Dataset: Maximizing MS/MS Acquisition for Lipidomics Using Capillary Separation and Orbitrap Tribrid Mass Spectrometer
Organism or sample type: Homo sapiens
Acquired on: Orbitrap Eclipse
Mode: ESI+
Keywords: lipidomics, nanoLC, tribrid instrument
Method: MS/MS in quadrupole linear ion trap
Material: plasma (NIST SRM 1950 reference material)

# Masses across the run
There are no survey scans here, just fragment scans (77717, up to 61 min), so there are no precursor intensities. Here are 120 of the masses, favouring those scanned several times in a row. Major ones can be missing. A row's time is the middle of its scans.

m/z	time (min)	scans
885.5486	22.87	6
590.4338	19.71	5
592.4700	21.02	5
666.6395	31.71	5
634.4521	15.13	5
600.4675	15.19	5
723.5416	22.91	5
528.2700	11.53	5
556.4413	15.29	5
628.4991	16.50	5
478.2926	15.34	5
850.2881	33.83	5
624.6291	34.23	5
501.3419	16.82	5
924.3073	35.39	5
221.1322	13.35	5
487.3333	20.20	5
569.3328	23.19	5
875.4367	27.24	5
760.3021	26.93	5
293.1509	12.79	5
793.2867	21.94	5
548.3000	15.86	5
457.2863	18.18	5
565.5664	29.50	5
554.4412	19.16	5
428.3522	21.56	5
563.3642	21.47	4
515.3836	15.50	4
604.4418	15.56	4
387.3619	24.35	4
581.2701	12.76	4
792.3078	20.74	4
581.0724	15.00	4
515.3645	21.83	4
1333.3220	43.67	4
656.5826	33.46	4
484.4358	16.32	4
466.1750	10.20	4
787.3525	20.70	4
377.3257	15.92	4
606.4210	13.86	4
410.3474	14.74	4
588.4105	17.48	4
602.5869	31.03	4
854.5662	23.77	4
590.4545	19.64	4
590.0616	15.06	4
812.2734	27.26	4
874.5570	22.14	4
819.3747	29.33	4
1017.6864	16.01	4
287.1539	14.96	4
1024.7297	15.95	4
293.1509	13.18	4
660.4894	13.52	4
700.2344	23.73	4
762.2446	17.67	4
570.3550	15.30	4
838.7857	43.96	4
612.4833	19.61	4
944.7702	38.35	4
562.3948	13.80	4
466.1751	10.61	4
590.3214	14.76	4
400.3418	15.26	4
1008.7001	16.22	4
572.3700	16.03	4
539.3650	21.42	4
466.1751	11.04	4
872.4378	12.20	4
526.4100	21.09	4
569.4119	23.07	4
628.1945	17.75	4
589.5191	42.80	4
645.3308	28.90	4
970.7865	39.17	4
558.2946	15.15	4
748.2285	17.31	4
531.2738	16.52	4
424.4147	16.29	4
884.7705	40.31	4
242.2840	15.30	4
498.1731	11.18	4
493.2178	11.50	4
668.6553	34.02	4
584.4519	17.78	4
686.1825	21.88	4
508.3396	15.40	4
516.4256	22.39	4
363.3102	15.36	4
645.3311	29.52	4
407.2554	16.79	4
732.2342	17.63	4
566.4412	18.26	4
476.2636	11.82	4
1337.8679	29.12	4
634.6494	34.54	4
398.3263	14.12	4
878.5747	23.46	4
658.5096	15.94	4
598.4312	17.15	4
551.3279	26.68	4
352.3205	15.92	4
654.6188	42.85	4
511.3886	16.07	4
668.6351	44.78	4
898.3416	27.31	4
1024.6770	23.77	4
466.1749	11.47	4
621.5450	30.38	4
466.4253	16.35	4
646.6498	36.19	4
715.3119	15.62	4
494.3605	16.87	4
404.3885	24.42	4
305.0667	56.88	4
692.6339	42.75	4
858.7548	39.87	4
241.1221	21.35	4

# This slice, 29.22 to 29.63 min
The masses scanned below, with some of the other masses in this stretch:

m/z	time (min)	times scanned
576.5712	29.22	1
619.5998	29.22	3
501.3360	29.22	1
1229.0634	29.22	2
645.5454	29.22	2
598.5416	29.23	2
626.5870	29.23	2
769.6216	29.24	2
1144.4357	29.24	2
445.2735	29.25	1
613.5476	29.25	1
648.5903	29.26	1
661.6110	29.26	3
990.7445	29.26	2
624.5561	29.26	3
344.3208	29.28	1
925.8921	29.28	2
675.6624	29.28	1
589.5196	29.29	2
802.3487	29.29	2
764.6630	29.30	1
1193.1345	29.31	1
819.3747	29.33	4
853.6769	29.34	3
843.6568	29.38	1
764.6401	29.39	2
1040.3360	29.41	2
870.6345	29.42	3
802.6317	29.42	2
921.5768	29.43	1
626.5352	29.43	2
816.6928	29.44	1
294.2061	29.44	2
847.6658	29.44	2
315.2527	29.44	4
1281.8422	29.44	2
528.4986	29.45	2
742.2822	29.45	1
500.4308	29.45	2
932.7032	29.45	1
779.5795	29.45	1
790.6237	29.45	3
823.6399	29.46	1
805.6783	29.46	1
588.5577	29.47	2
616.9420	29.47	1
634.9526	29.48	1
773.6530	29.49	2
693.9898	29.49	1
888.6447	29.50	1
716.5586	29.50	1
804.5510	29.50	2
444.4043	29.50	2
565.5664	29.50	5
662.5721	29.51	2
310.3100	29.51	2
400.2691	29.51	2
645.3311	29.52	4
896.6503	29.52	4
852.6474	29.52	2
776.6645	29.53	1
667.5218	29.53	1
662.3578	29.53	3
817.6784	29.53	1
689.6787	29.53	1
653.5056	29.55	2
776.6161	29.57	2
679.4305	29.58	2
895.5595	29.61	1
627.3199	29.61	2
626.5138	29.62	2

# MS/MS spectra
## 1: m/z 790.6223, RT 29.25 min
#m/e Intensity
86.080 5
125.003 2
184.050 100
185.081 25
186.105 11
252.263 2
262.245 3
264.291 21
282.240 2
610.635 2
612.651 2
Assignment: Tentative composition C44H87NO8P+. The selected precursor is its M+2 isotope peak.

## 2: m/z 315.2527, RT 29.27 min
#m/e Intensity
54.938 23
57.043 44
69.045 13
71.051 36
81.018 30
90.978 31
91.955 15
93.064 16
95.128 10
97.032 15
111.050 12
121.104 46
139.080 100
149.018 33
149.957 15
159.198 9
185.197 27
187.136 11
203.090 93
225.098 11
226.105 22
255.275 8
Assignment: Ion formula C18H35O4+; adduct and structure open. A better scan would help confirm this. Much of the strong signal is not assigned to this ion.

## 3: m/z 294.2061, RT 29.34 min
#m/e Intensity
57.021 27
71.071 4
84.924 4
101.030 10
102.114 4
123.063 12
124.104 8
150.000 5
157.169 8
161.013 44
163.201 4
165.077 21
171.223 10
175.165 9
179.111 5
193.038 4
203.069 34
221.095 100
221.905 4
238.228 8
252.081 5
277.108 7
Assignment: Tentative composition C17H28NO3+. Much of the strong signal is not assigned to this ion.

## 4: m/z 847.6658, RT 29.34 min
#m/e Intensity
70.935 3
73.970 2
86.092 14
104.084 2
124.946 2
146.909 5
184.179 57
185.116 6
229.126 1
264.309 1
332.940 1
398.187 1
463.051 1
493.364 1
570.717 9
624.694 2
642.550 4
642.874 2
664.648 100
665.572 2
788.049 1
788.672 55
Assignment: Ion formula C48H93N2NaO6P+; adduct and structure open. This ion alone may not settle the call.

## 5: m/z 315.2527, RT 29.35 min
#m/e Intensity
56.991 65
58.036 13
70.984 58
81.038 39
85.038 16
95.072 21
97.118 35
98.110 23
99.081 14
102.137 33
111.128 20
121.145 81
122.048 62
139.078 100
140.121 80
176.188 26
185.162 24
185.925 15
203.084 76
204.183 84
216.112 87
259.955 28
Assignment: Ion formula C18H35O4+; adduct and structure open. A better scan would help confirm this. Much of the strong signal is not assigned to this ion.

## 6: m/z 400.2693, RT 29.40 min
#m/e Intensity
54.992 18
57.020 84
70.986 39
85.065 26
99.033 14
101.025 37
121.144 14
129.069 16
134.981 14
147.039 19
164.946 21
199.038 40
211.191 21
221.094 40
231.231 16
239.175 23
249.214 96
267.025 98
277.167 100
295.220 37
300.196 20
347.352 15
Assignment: Tentative composition C21H38NO6+. A better scan would help confirm this.

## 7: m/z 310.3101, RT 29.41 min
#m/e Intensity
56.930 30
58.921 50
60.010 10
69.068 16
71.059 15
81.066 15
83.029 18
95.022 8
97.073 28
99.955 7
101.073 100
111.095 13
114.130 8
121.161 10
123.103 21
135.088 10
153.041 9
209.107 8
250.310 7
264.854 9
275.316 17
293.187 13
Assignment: Tentative composition C20H40NO+. This spectrum alone may not be enough to confirm it. Much of the strong signal is not assigned to this ion.

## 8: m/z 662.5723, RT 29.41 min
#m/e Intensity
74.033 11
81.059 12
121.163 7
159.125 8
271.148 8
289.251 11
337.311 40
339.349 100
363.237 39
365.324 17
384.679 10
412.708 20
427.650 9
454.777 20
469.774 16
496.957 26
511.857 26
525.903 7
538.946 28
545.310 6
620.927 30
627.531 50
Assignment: Tentative composition C41H76NO5+.

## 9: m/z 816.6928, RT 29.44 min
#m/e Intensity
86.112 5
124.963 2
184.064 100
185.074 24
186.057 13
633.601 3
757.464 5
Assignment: Tentatively the lipid SM 41:2;O2 (C46H91N2O6P, [M+NH4]+). This ion alone may not settle the call. Estimated probability 0.60.

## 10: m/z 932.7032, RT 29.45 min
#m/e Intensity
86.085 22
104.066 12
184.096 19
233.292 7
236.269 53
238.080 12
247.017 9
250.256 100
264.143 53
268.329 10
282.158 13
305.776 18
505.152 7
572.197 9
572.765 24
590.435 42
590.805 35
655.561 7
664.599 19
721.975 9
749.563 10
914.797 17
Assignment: Tentative composition C51H98NO13+. Much of the strong signal is not assigned to this ion.

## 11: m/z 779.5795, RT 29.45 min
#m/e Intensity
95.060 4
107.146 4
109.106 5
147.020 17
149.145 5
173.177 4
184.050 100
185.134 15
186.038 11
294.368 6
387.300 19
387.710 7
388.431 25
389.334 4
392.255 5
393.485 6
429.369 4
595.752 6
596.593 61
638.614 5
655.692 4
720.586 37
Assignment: Tentative composition C42H84O10P+.

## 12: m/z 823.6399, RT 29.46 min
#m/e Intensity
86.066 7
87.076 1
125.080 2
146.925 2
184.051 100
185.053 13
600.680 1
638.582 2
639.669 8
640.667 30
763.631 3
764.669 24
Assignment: Tentatively the lipid PC O-40:5 (C48H88NO7P, [M+H]+). The selected precursor is its M+1 isotope peak. Estimated probability 0.61.

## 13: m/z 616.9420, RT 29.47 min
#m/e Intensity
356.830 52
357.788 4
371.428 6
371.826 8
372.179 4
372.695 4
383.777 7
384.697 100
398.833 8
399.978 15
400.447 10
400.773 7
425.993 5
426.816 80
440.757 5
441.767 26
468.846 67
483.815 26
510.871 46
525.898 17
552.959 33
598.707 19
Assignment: Reads as inorganic or metal-containing ion. Estimated probability 0.65.

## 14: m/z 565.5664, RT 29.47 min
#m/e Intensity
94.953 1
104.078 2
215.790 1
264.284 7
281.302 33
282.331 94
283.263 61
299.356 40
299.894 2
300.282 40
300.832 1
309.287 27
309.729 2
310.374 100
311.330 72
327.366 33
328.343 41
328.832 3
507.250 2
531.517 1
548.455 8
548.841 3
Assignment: Ion formula C36H73N2O2+; adduct and structure open. A better scan would help confirm this. Much of the strong signal is not assigned to this ion.

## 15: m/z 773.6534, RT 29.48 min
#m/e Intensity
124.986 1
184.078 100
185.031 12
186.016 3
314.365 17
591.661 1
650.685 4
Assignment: Ion formula C44H90N2O6P+; adduct and structure open. Much of the strong signal is not assigned to this ion.

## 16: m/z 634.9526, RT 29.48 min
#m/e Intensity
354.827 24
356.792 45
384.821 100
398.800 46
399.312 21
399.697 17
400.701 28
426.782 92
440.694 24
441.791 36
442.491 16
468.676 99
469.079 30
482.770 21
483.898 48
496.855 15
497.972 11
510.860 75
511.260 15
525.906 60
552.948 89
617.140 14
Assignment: Reads as inorganic or metal-containing ion. Estimated probability 0.65.

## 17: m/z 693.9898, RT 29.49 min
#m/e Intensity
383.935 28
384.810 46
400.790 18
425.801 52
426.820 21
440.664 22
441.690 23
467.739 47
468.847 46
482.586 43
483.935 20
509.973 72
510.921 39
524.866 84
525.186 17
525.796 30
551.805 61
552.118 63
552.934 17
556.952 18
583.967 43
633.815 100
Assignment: Reads as inorganic or metal-containing ion. Estimated probability 0.65.

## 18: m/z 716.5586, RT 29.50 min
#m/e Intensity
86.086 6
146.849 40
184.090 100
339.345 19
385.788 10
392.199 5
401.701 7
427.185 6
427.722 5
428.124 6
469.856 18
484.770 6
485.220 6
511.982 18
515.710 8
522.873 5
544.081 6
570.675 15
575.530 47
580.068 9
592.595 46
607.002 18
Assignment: Tentative composition C40H79NO7P+.

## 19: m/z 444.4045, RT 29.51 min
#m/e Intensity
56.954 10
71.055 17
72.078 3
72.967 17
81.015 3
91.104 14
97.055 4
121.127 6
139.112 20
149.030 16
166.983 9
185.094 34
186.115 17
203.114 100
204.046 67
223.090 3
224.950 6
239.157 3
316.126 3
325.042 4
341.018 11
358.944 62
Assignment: Tentative composition C26H54NO4+. Much of the strong signal is not assigned to this ion.

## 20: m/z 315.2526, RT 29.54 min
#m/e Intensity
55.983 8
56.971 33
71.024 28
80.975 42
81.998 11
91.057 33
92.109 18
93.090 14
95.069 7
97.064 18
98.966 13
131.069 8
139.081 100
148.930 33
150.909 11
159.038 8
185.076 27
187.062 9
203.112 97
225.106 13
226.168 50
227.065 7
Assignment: Ion formula C18H35O4+; adduct and structure open. A better scan would help confirm this. Much of the strong signal is not assigned to this ion.

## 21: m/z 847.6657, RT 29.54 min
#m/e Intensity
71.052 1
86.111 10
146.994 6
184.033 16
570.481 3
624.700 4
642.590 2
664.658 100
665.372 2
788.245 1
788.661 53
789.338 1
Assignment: Likely formula C48H93N2O6P ([M+Na]+, ion C48H93N2NaO6P+). Estimated probability 0.84. Likely class: Sphingolipids. A better scan would help confirm this.
Peaks: 146.994 = C3H4N2O3P+; 664.658 = C43H86NO3+

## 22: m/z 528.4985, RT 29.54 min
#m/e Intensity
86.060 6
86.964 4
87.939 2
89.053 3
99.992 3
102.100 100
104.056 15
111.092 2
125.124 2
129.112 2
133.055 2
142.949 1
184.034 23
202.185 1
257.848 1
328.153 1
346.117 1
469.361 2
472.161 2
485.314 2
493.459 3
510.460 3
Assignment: Tentative composition C32H66NO4+. Much of the strong signal is not assigned to this ion.

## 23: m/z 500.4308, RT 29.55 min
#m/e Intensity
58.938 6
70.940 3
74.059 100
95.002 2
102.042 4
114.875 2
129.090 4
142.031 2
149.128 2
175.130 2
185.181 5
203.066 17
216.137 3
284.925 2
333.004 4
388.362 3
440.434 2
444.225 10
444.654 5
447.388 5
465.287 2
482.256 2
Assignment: Tentative composition C29H58NO5+. Estimated probability 0.51.
Peaks: 74.059 = C3H8NO+

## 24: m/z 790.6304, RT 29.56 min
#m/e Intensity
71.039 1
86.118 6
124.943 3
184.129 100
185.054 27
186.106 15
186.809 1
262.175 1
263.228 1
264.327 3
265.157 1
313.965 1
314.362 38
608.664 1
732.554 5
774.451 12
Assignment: Tentative composition C44H89NO8P+. Much of the strong signal is not assigned to this ion.

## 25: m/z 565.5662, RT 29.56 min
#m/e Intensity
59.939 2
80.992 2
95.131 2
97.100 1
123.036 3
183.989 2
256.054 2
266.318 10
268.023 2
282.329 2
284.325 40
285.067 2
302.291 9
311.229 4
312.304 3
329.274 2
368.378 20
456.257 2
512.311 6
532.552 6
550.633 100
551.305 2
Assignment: Ion formula C36H73N2O2+; adduct and structure open. A better scan would help confirm this. Much of the strong signal is not assigned to this ion.

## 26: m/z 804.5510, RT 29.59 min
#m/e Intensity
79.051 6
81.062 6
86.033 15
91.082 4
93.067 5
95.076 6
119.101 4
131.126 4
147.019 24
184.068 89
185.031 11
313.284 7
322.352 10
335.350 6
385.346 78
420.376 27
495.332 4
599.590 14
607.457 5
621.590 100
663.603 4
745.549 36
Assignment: Tentative composition C46H79NO8P+. A better scan would help confirm this.

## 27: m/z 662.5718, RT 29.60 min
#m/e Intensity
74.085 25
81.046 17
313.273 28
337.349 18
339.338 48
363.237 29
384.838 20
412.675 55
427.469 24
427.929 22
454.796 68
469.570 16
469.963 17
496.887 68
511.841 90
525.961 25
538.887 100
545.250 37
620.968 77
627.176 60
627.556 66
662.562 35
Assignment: Tentative composition C41H76NO5+. Much of the strong signal is not assigned to this ion.

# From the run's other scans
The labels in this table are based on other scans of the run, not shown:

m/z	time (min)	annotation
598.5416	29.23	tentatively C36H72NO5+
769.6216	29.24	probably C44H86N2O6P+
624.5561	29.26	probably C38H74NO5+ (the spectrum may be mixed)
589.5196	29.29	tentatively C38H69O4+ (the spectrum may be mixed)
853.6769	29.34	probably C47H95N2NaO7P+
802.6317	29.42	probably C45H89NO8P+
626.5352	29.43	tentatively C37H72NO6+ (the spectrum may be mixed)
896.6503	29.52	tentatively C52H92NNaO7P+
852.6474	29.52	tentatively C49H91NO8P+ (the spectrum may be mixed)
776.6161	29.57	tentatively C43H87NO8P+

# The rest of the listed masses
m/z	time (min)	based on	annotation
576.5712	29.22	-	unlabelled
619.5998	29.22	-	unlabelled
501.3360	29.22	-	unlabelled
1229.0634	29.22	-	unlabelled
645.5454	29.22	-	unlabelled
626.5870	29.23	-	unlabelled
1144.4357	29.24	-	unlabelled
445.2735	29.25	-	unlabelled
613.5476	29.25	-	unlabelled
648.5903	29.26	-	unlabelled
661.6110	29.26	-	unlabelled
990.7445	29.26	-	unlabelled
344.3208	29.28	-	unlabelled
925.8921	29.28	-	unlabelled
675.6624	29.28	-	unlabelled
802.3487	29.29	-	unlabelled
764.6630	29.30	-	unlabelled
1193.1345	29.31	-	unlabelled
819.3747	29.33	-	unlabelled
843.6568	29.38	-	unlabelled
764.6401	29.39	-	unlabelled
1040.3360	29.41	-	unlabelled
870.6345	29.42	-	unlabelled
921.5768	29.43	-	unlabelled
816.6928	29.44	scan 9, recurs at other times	tentatively SM 41:2;O2, C46H91N2O6P [M+NH4]+ (perhaps background, or a peak's tail)
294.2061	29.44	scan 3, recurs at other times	tentatively C17H28NO3+ (the spectrum may be mixed) (perhaps background, or a peak's tail)
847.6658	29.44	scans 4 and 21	probably C48H93N2O6P [M+Na]+
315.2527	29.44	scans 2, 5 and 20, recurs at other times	probably C18H35O4+ (the spectrum may be mixed) (perhaps background, or a peak's tail)
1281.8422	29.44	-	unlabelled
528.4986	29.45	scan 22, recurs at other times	tentatively C32H66NO4+ (the spectrum may be mixed) (perhaps background, or a peak's tail)
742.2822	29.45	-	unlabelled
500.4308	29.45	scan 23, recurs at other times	tentatively C29H58NO5+ (perhaps background, or a peak's tail)
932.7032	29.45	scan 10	tentatively C51H98NO13+ (the spectrum may be mixed)
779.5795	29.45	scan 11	tentatively C42H84O10P+
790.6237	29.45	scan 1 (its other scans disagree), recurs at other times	perhaps an isotope peak of C44H87NO8P+ (perhaps background, or a peak's tail)
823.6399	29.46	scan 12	perhaps an isotope peak of C48H89NO7P+
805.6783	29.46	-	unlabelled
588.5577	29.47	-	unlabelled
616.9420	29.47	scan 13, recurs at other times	probably an inorganic or metal-containing ion (perhaps background, or a peak's tail)
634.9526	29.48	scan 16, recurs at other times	probably an inorganic or metal-containing ion (perhaps background, or a peak's tail)
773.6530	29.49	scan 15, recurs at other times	probably C44H90N2O6P+ (the spectrum may be mixed) (perhaps background, or a peak's tail)
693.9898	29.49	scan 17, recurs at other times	probably an inorganic or metal-containing ion (perhaps background, or a peak's tail)
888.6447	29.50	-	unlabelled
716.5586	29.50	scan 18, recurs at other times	tentatively C40H79NO7P+ (perhaps background, or a peak's tail)
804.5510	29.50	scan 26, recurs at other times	tentatively C46H79NO8P+ (perhaps background, or a peak's tail)
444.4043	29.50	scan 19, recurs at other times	tentatively C26H54NO4+ (the spectrum may be mixed) (perhaps background, or a peak's tail)
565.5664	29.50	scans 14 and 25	probably C36H73N2O2+ (the spectrum may be mixed)
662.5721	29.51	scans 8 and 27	tentatively C41H76NO5+
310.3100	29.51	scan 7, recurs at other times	tentatively C20H40NO+ (the spectrum may be mixed) (perhaps background, or a peak's tail)
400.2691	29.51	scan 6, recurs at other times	tentatively C21H38NO6+ (perhaps background, or a peak's tail)
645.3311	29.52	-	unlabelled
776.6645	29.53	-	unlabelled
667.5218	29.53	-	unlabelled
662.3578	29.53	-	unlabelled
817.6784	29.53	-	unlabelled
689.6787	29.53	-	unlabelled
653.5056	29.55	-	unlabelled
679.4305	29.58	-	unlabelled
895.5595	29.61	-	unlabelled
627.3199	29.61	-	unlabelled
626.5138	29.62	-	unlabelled